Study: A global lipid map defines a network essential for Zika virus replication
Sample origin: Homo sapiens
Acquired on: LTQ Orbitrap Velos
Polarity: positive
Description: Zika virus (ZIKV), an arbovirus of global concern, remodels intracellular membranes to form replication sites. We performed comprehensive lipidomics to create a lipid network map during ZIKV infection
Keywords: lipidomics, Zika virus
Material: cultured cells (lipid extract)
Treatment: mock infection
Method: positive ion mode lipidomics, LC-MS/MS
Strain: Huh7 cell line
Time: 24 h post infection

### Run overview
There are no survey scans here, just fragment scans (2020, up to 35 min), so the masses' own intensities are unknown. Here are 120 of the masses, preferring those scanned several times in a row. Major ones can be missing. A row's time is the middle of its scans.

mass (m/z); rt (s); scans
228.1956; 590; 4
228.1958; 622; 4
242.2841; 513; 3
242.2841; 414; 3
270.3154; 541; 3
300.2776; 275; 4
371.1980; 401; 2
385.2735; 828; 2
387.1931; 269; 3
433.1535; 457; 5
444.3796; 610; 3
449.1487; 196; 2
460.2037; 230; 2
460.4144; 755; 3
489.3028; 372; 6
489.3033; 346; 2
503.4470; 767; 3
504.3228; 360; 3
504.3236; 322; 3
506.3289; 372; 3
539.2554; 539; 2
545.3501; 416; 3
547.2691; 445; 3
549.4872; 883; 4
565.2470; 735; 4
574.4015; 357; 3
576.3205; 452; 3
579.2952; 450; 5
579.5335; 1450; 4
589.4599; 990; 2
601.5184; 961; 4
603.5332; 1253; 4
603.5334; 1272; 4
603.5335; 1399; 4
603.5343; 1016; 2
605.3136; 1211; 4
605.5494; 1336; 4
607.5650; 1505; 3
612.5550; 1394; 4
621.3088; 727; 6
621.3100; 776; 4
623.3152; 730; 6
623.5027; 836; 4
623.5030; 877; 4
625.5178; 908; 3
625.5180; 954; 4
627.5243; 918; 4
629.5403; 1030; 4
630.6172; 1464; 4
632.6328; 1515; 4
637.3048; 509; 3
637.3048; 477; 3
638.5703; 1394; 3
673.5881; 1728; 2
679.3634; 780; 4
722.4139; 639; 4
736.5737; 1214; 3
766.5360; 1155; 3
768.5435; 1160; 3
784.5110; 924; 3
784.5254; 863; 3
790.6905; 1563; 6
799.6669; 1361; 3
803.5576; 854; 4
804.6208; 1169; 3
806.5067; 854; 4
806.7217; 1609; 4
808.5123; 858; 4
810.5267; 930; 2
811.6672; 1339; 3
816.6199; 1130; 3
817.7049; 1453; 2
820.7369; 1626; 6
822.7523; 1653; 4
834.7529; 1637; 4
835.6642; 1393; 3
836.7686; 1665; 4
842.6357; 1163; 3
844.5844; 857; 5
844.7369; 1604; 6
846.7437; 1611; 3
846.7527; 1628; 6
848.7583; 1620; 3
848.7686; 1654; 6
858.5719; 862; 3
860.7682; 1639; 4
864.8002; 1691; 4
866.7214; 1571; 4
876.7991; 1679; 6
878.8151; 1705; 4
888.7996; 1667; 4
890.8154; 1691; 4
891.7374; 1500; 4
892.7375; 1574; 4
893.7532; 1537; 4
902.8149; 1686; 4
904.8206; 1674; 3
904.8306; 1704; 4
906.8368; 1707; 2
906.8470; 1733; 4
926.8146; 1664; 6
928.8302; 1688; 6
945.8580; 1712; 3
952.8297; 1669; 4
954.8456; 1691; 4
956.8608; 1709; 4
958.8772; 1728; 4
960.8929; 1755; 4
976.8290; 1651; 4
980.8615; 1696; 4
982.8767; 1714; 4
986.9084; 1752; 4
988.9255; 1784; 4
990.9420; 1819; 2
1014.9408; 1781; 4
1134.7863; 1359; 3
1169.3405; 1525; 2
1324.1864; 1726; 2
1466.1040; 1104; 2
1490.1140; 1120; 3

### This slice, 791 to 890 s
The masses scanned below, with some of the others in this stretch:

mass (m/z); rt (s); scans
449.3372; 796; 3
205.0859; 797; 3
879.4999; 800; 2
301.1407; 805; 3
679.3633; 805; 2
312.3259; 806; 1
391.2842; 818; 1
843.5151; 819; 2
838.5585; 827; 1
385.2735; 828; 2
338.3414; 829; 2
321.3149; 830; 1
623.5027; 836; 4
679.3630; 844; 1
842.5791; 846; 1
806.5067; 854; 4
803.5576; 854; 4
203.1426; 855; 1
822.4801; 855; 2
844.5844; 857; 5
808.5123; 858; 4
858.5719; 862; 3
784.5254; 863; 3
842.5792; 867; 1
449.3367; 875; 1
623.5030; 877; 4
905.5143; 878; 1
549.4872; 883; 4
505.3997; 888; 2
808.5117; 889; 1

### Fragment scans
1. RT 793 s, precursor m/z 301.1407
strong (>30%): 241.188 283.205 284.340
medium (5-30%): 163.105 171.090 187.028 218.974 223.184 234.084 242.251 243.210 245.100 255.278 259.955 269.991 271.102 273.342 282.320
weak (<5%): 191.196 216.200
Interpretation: Ion formula C16H22NaO4+; adduct and structure open. This ion alone may not settle the call. Some main peaks are unassigned, so the spectrum may be mixed.

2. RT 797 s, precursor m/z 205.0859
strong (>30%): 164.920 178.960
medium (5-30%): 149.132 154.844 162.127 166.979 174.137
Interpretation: Likely inorganic or metal-containing ion. A better scan would help confirm this.

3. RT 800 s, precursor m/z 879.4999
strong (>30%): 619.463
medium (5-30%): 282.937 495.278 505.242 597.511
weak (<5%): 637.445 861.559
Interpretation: Likely the lipid PI 38:8 (C47H75O13P, [M+H]+).
Fragment ions:
597.511 C36H69O6+

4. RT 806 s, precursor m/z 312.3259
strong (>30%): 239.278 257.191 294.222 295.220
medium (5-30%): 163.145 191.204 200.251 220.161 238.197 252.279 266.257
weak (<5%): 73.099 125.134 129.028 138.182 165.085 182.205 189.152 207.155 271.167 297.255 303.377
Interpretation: Ion formula probably C20H42NO+. This ion alone may not settle the call. Some main peaks are unassigned, so the spectrum may be mixed.

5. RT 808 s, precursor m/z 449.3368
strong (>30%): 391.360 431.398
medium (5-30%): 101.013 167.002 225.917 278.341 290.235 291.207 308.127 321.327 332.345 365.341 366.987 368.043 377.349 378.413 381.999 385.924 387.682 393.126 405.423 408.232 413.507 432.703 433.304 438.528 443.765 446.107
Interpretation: Ion formula probably C26H45N2O4+. A better scan would help confirm this. Some main peaks are unassigned, so the spectrum may be mixed.

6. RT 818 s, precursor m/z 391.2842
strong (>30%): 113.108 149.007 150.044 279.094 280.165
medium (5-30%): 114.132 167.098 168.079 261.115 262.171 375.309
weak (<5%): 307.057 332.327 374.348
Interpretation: Ion formula probably C24H39O4+. A better scan would help confirm this. Some main peaks are unassigned, so the spectrum may be mixed.

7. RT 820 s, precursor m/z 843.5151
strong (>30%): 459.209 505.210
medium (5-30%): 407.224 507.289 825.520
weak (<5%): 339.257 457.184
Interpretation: Ion formula probably C46H77NaO10P+. A better scan would help confirm this.

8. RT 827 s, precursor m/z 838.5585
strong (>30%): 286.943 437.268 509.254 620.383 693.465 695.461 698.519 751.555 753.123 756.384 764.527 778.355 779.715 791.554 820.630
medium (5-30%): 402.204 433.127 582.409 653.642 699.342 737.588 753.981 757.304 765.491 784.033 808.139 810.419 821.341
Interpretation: Ion formula probably C46H81NO10P+. This ion alone may not settle the call.

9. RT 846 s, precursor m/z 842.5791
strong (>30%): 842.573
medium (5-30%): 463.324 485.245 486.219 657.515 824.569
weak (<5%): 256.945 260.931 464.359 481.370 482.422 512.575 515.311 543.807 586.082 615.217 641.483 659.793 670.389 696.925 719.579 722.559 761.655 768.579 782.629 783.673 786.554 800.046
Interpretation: Losses from the precursor: H2O to 824.569, C2H2O3 to 768.579. Formula: undetermined. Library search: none.

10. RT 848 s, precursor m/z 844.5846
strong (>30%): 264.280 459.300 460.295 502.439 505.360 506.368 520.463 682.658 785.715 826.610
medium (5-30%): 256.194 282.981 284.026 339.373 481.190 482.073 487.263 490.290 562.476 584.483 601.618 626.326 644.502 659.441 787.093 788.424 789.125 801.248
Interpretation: Ion formula probably C49H83NO8P+. A better scan would help confirm this.

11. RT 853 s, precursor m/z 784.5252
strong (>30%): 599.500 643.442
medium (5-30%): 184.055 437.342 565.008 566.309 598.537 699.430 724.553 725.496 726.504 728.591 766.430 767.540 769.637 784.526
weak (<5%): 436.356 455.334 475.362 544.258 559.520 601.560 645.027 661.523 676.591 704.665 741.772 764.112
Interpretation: Ion formula probably C48H70N3O6+. This ion alone may not settle the call.

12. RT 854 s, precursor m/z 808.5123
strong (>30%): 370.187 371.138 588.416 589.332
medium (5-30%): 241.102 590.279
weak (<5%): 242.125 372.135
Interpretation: Ion formula probably C48H69N3NaO6+. What was isolated is the M+2 isotope of that ion.

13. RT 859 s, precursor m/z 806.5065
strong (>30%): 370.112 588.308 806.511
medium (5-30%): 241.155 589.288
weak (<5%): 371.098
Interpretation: Likely formula C48H69N3O6 ([M+Na]+, ion C48H69N3NaO6+). Class: Benzene and substituted derivatives. A better scan would help confirm this.
Fragment ions:
806.511 C48H69N3NaO6+ (precursor)
370.112 C17H19N2NaO6+•

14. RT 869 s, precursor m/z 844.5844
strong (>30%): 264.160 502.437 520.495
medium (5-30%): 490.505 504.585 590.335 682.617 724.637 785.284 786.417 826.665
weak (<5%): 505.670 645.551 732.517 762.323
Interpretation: Likely the lipid PE 44:8 (C49H82NO8P, [M+H]+). A better scan would help confirm this.
Fragment ions:
502.437 C29H61NO3P+
264.160 C15H22NO3+

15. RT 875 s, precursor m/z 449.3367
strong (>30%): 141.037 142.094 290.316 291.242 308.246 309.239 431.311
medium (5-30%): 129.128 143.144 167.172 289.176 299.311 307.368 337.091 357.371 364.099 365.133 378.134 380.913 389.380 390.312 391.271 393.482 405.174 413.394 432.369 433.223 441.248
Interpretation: Ion formula probably C26H45N2O4+. A better scan would help confirm this. Some main peaks are unassigned, so the spectrum may be mixed.

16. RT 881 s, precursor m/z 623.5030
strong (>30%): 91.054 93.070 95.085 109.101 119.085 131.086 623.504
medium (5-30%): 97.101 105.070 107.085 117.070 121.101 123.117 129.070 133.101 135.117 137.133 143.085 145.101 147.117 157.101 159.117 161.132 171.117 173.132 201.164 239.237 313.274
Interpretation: Ion formula C41H67O4+; adduct and structure open. Class: Glycerolipids.
Fragment ions:
623.504 C41H67O4+ (precursor)
313.274 C19H37O3+
239.237 C16H31O+
201.164 C15H21+
173.132 C13H17+
171.117 C13H15+
161.132 C12H17+
159.117 C12H15+
157.101 C12H13+
147.117 C11H15+
145.101 C11H13+
143.085 C11H11+
137.133 C10H17+
135.117 C10H15+
133.101 C10H13+
131.086 C10H11+
129.070 C10H9+
123.117 C9H15+
121.101 C9H13+
119.085 C9H11+
117.070 C9H9+
109.101 C8H13+
107.085 C8H11+
105.070 C8H9+
97.101 C7H13+
95.085 C7H11+
93.070 C7H9+
91.054 C7H7+

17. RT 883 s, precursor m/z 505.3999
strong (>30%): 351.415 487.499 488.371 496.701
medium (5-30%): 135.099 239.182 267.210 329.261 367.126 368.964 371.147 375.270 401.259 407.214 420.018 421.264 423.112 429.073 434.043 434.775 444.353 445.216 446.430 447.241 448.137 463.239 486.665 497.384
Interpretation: Ion formula probably C30H53N2O4+. A better scan would help confirm this. Some main peaks are unassigned, so the spectrum may be mixed.

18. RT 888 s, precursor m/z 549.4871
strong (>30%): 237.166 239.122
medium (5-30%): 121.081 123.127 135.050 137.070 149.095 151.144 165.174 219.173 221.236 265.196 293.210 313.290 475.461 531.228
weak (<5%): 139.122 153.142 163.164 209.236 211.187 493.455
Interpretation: Ion formula C35H65O4+; adduct and structure open. A better scan would help confirm this.

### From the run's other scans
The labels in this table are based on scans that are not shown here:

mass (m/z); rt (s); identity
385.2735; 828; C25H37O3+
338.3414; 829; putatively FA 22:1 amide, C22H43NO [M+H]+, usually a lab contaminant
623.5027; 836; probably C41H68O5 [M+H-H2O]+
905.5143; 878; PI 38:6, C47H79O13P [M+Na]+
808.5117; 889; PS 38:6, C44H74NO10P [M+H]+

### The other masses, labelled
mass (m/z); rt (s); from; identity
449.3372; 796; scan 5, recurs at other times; tentatively C26H45N2O4+ (the spectrum may be mixed) (perhaps background, or a peak's tail)
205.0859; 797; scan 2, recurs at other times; probably an inorganic or metal-containing ion (perhaps background, or a peak's tail)
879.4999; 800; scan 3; likely PI 38:8, C47H75O13P [M+H]+
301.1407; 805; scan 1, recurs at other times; probably C16H22NaO4+ (the spectrum may be mixed) (perhaps background, or a peak's tail)
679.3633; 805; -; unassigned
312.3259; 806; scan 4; tentatively C20H42NO+ (the spectrum may be mixed)
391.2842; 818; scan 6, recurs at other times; tentatively C24H39O4+ (the spectrum may be mixed) (perhaps background, or a peak's tail)
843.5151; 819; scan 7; tentatively C46H77NaO10P+
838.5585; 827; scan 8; tentatively C46H81NO10P+
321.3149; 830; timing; probably [M+H-NH3]+ of the molecule that gives 338.3414 (putatively FA 22:1 amide), usually a lab contaminant
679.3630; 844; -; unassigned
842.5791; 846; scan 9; unassigned
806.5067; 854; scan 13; probably C48H69N3O6 [M+Na]+
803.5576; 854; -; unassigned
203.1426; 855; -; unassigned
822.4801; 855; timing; probably [M+K]+ of the molecule that gives 806.5067 (C48H69N3O6)
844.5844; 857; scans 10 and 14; likely PE 44:8, C49H82NO8P [M+H]+
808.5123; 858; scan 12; perhaps an isotope peak of C48H69N3NaO6+
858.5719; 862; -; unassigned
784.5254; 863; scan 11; tentatively C48H70N3O6+
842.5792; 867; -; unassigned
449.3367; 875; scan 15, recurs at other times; tentatively C26H45N2O4+ (the spectrum may be mixed) (perhaps background, or a peak's tail)
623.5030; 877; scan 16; C41H67O4+
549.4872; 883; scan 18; probably C35H65O4+
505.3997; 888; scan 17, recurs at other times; tentatively C30H53N2O4+ (the spectrum may be mixed) (perhaps background, or a peak's tail)

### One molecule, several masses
- At 829 s, 2 masses probably come from one molecule, putatively FA 22:1 amide (C22H43NO), usually a lab contaminant: 338.3414 [M+H]+ and 321.3149 [M+H-NH3]+.
- At 854 s, 2 masses probably come from one molecule, C48H69N3O6: 806.5067 [M+Na]+ and 822.4801 [M+K]+.